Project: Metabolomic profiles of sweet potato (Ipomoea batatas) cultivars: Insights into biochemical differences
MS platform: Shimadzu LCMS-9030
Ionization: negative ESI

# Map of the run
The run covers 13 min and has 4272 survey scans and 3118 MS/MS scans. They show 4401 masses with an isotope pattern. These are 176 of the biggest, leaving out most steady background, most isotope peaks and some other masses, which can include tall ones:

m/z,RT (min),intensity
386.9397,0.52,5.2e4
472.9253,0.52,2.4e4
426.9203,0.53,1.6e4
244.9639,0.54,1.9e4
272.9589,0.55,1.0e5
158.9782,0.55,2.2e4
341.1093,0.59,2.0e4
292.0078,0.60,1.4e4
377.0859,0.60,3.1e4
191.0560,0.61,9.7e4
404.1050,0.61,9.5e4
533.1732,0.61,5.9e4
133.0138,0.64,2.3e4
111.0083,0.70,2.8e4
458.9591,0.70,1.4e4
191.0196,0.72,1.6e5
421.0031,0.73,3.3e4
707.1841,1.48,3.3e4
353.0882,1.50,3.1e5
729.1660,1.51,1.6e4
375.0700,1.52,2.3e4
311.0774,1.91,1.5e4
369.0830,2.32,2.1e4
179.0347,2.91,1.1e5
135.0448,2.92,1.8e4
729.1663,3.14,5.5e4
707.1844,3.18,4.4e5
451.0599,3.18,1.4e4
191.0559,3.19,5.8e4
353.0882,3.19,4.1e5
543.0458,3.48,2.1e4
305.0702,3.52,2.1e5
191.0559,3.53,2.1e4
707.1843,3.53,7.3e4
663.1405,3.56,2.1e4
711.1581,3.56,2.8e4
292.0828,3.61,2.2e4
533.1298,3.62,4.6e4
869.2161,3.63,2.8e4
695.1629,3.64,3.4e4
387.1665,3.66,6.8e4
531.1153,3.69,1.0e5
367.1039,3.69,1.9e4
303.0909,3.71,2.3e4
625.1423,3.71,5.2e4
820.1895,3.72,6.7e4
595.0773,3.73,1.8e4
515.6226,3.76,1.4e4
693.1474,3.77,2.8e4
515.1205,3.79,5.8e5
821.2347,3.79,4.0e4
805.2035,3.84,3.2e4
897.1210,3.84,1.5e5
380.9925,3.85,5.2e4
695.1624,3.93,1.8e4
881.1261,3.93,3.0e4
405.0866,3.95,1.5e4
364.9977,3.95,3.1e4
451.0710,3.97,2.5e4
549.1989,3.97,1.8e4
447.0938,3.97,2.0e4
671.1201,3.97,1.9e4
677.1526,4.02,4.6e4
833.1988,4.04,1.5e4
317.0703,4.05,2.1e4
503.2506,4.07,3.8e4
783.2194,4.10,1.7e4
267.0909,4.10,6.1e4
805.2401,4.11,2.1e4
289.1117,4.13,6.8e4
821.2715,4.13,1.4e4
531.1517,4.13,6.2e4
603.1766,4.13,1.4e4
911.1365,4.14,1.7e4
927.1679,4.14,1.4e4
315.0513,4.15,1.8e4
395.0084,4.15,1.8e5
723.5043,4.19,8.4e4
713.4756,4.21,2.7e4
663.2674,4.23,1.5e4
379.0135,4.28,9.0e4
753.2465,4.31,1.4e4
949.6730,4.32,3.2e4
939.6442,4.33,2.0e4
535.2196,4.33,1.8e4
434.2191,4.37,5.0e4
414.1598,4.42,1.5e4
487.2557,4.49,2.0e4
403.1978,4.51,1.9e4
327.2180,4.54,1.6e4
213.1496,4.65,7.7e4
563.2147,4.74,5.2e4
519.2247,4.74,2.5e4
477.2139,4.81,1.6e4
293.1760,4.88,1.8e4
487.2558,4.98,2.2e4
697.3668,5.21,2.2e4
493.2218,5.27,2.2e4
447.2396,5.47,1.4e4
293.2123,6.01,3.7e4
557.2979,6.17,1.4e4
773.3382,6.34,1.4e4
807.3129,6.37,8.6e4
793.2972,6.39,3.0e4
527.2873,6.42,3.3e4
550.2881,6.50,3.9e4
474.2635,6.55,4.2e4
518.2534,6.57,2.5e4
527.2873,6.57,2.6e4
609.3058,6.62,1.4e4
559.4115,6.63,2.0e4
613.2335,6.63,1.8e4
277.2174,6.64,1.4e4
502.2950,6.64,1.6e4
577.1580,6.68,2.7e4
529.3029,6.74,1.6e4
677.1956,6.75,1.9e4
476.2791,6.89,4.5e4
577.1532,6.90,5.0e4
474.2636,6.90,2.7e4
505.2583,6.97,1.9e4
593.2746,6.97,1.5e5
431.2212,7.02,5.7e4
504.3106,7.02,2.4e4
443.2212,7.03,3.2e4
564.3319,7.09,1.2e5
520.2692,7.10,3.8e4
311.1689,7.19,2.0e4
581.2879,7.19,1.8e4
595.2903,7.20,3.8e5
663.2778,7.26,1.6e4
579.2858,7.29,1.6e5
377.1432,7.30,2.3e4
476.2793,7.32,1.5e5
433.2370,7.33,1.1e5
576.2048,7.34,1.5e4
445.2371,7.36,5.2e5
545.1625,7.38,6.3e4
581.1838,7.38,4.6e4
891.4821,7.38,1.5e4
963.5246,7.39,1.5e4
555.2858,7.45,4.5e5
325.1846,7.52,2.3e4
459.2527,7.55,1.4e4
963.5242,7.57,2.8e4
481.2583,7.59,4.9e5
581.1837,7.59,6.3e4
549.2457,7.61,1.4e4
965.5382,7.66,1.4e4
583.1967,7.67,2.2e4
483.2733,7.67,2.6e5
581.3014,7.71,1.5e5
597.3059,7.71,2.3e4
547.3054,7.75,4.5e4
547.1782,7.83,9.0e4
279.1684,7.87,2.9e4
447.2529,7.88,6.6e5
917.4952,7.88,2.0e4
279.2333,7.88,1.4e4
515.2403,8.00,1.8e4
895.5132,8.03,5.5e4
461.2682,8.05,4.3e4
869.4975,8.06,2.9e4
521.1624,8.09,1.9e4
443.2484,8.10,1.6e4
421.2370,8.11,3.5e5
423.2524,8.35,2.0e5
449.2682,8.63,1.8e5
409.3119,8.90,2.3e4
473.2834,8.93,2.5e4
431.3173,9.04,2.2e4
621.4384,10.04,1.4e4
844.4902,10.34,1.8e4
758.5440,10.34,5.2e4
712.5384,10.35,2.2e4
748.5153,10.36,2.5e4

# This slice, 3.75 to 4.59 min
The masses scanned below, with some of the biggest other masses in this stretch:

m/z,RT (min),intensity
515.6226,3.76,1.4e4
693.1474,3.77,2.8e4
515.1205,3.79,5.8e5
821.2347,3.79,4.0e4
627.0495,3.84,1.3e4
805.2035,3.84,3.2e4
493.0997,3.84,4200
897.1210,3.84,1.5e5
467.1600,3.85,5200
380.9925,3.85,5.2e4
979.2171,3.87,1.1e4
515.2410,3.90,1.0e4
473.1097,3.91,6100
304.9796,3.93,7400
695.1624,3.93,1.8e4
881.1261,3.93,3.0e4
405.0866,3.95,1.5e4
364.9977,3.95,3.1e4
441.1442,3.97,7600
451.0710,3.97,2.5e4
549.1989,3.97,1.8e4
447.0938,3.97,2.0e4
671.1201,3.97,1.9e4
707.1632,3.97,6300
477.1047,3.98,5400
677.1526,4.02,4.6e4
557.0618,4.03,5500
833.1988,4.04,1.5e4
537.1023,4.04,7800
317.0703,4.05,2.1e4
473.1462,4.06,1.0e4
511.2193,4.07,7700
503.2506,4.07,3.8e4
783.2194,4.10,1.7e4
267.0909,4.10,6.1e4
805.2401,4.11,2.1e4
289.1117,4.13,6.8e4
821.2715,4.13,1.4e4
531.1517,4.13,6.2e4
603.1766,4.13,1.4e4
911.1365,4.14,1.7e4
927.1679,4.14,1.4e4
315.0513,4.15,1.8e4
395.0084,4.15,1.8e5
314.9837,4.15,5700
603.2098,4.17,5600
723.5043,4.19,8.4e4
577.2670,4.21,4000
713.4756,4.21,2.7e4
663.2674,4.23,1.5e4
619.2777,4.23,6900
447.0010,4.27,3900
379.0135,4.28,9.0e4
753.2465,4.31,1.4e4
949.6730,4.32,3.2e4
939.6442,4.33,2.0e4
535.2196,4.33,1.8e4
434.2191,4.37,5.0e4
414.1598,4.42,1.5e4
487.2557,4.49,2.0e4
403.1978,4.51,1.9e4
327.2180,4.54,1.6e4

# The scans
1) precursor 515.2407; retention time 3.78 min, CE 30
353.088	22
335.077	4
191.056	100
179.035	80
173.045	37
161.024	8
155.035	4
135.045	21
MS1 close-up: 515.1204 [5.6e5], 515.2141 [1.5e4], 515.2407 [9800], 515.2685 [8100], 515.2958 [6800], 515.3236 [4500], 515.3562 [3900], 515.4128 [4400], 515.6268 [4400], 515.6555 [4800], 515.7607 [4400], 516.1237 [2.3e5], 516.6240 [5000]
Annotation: Tentative formulas, best first: C25H40O9P- 0.38. The spectrum may be mixed.

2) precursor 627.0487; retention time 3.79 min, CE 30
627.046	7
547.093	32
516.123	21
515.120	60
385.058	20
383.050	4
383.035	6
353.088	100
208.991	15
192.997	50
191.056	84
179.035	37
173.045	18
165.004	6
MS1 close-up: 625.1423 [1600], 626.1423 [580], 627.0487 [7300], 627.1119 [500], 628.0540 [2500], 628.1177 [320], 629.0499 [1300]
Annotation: Likely formula C25H24O15S2 ([M-H]-, ion C25H23O15S2-). Estimated probability 0.82.
Peak assignments: 173.045 = C7H9O5-; 179.035 = C9H7O4-; 191.056 = C7H11O6-; 192.997 = C9H5O3S-; 208.991 = C9H5O4S-; 515.120 = C25H23O12-; 547.093 = C25H23O12S- (SO3 lost); 627.046 = C25H23O15S2- (precursor)

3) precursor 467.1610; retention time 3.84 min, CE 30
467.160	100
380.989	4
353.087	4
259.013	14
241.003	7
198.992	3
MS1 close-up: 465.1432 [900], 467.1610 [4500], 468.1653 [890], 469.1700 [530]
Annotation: Likely formula C19H32O11S ([M-H]-, ion C19H31O11S-). Estimated probability 0.74.
Peak assignments: 198.992 = C4H7O7S-; 259.013 = C6H11O9S-; 353.087 = C16H17O9-; 467.160 = C19H31O11S- (precursor)
Ranked candidates for C19H32O11S [M-H]-: CC(C=CC1(O)C(C)CC(=O)CC1(C)C)OC1OC(CO)C(O)C(OS(=O)(=O)O)C1O, p=0.21; CC(O)C=CC12OC1(C)CC(OC1OC(COS(=O)(=O)O)C(O)C(O)C1O)CC2(C)C (in silico), p=0.05; none of these, p=0.74

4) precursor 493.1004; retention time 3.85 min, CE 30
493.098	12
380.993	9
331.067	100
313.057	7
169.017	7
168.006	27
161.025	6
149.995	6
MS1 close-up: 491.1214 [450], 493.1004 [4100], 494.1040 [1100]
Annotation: Likely formula C22H22O13 ([M-H]-, ion C22H21O13-). Estimated probability 0.98.
Peak assignments: 161.025 = C9H5O3-; 168.006 = C7H4O5-•; 313.057 = C13H13O9-; 331.067 = C13H15O10-; 493.098 = C22H21O13- (precursor)
Ranked candidates for C22H22O13 [M-H]-: O=C(C=Cc1ccc(O)c(O)c1)OC1OC(CO)C(O)C(OC(=O)c2cc(O)c(O)c(O)c2)C1O, p=0.12; O=C(C=Cc1ccc(O)c(O)c1)OC1C(O)C(O)OC(CO)C1OC(=O)c1cc(O)c(O)c(O)c1, p=0.07; 1-O-caffeoyl-(6-O-galloyl)-beta-d-glucopyranose, O=C(C=Cc1ccc(O)c(O)c1)OC1OC(COC(=O)c2cc(O)c(O)c(O)c2)C(O)C(O)C1O, p=0.04; none of these, p=0.77

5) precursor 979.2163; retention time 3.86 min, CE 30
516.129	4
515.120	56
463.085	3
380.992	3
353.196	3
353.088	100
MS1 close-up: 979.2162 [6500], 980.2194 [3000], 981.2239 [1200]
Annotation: Tentative composition C46H43O24-. Estimated probability 0.90.
Peak assignments: 353.088 = C16H17O9-; 515.120 = C25H23O12-

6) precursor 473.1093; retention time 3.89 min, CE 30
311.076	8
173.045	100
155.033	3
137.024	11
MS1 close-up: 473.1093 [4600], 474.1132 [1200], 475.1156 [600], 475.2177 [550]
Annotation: [M-H]- of C23H22O11; a weak lead is O=C(C=Cc1ccc(O)c(O)c1)OC1CC(O)(C(=O)O)CC(O)C1OC(=O)c1ccc(O)cc1 or something close to it. Estimated probability 0.51.
Peak assignments: 137.024 = C7H5O3-; 173.045 = C7H9O5-; 311.076 = C14H15O8-
Ranked candidates for C23H22O11 [M-H]-: O=C(C=Cc1ccc(O)c(O)c1)OC1CC(O)(C(=O)O)CC(O)C1OC(=O)c1ccc(O)cc1, p=0.40; none of these, p=0.60

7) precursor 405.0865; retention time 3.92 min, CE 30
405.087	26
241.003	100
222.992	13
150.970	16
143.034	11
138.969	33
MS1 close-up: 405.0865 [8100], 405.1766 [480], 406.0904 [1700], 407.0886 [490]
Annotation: Tentative composition C16H21O10S-. A better scan would help confirm this.

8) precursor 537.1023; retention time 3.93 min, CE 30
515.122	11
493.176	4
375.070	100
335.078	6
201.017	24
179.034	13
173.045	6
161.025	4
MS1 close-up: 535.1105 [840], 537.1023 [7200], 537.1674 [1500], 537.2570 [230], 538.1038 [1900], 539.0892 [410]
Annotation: Likely 3,4-di-O-caffeoylquinic acid, O=C(C=Cc1ccc(O)c(O)c1)OC1CC(O)(C(=O)O)CC(O)C1OC(=O)C=Cc1ccc(O)c(O)c1 (C25H24O12, [M+Na-2H]-). Another ion of the same compound would help confirm this. Estimated probability 0.74.
Peak assignments: 173.045 = C7H9O5-; 179.034 = C9H7O4- caffeate; 201.017 = C9H6NaO4-; 335.078 = C16H15O8-; 375.070 = C16H16NaO9-

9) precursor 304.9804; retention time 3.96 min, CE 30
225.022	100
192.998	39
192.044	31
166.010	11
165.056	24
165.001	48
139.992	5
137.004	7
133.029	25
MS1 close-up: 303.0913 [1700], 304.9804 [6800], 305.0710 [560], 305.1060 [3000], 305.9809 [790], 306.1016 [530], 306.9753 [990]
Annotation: Likely formula C10H10O7S2 ([M-H]-, ion C10H9O7S2-). Estimated probability 0.92.
Peak assignments: 133.029 = C8H5O2-; 165.001 = C8H5O2S-; 165.056 = C9H9O3-; 166.010 = C8H6O2S-•; 225.022 = C10H9O4S- (SO3 lost)

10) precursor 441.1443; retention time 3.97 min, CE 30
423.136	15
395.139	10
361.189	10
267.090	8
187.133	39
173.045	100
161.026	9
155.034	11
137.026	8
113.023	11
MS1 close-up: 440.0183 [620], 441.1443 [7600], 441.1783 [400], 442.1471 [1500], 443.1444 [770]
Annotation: Composition C17H29O11S-; not identified further. Estimated probability 0.95.
Peak assignments: 155.034 = C7H7O4-; 173.045 = C7H9O5-; 187.133 = C10H19O3-; 267.090 = C10H19O6S-; 395.139 = C16H27O9S- (CH2O2 lost)

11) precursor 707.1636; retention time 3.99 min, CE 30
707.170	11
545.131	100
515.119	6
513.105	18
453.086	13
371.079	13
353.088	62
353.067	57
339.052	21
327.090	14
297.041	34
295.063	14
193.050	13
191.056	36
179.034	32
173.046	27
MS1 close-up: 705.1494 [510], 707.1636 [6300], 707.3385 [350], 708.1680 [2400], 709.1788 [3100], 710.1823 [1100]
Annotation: Composition C35H31O16-; not identified further. Estimated probability 0.99.
Peak assignments: 173.046 = C7H9O5-; 179.034 = C9H7O4-; 191.056 = C7H11O6-; 193.050 = C10H9O4-; 297.041 = C16H9O6-; 339.052 = C18H11O7-; 353.067 = C19H13O7-; 353.088 = C16H17O9-; 513.105 = C25H21O12-; 515.119 = C25H23O12-; 545.131 = C26H25O13-

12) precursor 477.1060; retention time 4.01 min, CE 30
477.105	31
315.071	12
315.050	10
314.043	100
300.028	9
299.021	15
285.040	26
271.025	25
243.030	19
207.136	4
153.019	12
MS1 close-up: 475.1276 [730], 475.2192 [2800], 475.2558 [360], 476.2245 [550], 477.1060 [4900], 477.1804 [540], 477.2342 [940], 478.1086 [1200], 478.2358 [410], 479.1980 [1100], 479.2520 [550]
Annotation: Putatively Isorhamnetin-3-O-glucoside (C22H22O12, [M-H]-): COc1cc(-c2oc3cc(O)cc(O)c3c(=O)c2OC2OC(CO)C(O)C(O)C2O)ccc1O Stereochemistry is not determined.
Peak assignments: 243.030 = C13H7O5-; 285.040 = C15H9O6-; 314.043 = C16H10O7-•; 315.050 = C16H11O7-; 477.105 = C22H21O12- (precursor)

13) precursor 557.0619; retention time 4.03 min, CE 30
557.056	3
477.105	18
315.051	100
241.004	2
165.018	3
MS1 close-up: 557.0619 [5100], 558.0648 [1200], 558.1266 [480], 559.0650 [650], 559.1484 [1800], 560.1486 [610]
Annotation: Likely formula C22H22O15S ([M-H]-, ion C22H21O15S-). Estimated probability 0.99.
Peak assignments: 315.051 = C16H11O7-; 477.105 = C22H21O12- (SO3 lost); 557.056 = C22H21O15S- (precursor)

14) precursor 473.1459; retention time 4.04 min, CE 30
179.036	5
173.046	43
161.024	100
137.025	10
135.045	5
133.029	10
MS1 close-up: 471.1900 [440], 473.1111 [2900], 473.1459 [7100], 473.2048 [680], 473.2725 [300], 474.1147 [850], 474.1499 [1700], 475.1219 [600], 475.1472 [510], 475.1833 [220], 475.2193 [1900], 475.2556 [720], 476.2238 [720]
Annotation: Composition C24H25O10-; not identified further. Estimated probability 0.99.
Peak assignments: 133.029 = C8H5O2-; 135.045 = C8H7O2-; 137.025 = C7H5O3-; 161.024 = C9H5O3-; 173.046 = C7H9O5-; 179.036 = C9H7O4-

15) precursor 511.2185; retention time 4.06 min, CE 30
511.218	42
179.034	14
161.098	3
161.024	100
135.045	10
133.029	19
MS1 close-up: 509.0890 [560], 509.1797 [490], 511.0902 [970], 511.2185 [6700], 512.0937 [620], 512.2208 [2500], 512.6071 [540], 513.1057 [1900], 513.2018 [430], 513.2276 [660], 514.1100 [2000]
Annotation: Likely formula C25H36O11 ([M-H]-, ion C25H35O11-). Estimated probability 0.99.
Peak assignments: 133.029 = C8H5O2-; 135.045 = C8H7O2-; 161.024 = C9H5O3-; 511.218 = C25H35O11- (precursor)

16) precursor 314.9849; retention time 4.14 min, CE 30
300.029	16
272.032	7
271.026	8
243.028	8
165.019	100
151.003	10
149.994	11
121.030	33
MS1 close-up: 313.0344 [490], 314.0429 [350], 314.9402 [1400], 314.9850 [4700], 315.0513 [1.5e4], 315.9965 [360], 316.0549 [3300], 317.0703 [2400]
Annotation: Tentative formulas, best first: C11H8ClN2O5S- 0.09. The spectrum may be mixed.

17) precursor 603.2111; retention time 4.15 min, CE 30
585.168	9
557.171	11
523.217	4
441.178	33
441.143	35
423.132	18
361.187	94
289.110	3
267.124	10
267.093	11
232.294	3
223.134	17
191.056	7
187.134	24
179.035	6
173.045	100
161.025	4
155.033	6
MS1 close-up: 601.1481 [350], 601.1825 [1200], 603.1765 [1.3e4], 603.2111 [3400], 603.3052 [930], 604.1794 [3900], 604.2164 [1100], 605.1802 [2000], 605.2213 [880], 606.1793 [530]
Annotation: Tentative formulas, best first: C31H31N4O9- 0.15. The spectrum may be mixed.

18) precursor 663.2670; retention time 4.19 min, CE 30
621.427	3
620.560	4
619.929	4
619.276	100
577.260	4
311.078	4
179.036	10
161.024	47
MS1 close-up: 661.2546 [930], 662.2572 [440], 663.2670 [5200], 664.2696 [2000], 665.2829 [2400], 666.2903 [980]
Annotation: Likely formula C33H44O14 ([M-H]-, ion C33H43O14-). Estimated probability 0.98.
Peak assignments: 161.024 = C9H5O3-; 619.276 = C32H43O12- (CO2 lost)

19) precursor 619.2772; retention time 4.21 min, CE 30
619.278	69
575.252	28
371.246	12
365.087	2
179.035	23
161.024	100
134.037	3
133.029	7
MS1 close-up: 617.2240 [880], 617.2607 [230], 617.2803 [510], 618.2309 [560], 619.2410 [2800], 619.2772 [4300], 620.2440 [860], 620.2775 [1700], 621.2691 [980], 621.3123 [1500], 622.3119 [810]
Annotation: Appears at about the same time as scan 18, which has this ion among its fragments, so it may be a piece formed before the scan. Without that clue: Likely formula C32H44O12 ([M-H]-, ion C32H43O12-). Estimated probability 0.95.
Peak assignments: 133.029 = C8H5O2-; 161.024 = C9H5O3-; 179.035 = C9H7O4-; 619.278 = C32H43O12- (precursor)

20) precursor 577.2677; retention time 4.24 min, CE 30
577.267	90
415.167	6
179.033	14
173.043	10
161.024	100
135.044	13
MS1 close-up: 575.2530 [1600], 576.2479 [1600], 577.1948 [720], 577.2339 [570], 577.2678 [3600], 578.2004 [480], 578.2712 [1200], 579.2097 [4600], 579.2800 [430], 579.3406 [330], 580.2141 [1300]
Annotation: Likely formula C30H42O11 ([M-H]-, ion C30H41O11-). Estimated probability 0.96.
Peak assignments: 135.044 = C8H7O2-; 161.024 = C9H5O3-; 577.267 = C30H41O11- (precursor)

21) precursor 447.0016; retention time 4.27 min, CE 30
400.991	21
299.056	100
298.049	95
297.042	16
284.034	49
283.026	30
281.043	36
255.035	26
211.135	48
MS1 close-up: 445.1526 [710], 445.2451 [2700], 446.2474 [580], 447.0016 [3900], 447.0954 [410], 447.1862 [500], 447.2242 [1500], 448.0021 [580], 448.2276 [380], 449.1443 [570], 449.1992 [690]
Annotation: Composition C17H12NaO11S-; not identified further. Another ion of the same compound would help confirm this. Estimated probability 0.98.
Peak assignments: 281.043 = C14H10NaO5-; 284.034 = C15H8O6-•; 298.049 = C16H10O6-•; 299.056 = C16H11O6-

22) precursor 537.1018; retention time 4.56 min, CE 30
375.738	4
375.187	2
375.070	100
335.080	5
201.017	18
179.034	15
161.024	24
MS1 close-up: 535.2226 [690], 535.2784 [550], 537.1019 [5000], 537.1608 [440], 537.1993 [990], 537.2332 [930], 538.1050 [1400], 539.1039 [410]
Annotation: Composition C25H22NaO12-; not identified further. Another ion of the same compound would help confirm this. Estimated probability 0.97.
Peak assignments: 161.024 = C9H5O3-; 179.034 = C9H7O4-; 201.017 = C9H6NaO4-

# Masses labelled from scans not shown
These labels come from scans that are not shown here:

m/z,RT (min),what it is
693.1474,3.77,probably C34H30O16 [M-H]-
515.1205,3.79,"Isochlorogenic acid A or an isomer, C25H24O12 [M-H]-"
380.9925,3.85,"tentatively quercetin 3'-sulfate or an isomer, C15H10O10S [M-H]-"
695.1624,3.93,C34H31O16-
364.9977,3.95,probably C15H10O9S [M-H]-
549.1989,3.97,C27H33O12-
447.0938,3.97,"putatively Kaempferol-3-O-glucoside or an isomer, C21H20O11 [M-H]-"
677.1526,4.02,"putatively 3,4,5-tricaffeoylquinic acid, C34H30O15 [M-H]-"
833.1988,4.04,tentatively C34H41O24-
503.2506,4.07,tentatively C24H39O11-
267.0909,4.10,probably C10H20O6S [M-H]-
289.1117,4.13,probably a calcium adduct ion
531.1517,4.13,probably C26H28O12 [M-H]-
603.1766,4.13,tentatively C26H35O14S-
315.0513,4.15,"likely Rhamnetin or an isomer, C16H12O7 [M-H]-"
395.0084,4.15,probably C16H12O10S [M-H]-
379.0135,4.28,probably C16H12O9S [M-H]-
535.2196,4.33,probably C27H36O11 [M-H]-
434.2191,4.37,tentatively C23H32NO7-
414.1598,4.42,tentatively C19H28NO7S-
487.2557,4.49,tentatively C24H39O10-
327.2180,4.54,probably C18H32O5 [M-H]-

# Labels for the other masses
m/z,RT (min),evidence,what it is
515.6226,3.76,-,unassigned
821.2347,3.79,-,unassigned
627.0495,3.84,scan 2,probably C25H24O15S2 [M-H]-
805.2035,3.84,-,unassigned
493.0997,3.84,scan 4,probably C22H22O13 [M-H]-
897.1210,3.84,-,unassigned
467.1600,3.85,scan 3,probably C19H32O11S [M-H]-
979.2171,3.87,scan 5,tentatively C46H43O24-
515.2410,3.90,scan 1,unassigned
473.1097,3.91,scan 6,"tentatively O=C(C=Cc1ccc(O)c(O)c1)OC1CC(O)(C(=O)O)CC(O)C1OC(=O)c1ccc(O)cc1 or an isomer, C23H22O11 [M-H]-"
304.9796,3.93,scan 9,probably C10H10O7S2 [M-H]-
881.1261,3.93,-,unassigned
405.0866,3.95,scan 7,tentatively C16H21O10S-
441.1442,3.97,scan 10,C17H29O11S-
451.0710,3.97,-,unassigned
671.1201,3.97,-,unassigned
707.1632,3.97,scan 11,C35H31O16-
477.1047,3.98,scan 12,"putatively Isorhamnetin-3-O-glucoside or an isomer, C22H22O12 [M-H]-"
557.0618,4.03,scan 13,probably C22H22O15S [M-H]-
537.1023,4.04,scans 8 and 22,"likely 3,4-di-O-caffeoylquinic acid, C25H24O12 [M+Na-2H]-"
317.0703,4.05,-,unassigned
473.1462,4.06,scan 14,C24H25O10-
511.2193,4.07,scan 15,probably C25H36O11 [M-H]-
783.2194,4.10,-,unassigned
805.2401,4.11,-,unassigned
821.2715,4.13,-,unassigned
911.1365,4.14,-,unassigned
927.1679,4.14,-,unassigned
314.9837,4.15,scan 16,unassigned
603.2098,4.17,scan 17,unassigned
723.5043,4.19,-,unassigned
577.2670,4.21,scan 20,probably C30H42O11 [M-H]-
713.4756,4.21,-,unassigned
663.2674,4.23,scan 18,probably C33H44O14 [M-H]-
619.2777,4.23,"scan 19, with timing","C32H43O12-, probably an in-source fragment of the molecule that gives 663.2674 (C33H44O14)"
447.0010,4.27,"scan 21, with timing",probably [M-H+HCOONa]- of the molecule that gives 379.0135 (C16H12O9S)
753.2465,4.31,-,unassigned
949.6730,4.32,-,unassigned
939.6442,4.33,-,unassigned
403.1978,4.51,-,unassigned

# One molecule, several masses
- At 4.23 min, 2 masses probably come from one molecule, C33H44O14: 663.2674 [M-H]- and 619.2777 fragment.
- At 4.28 min, 2 masses probably come from one molecule, C16H12O9S: 379.0135 [M-H]- and 447.0010 [M-H+HCOONa]-.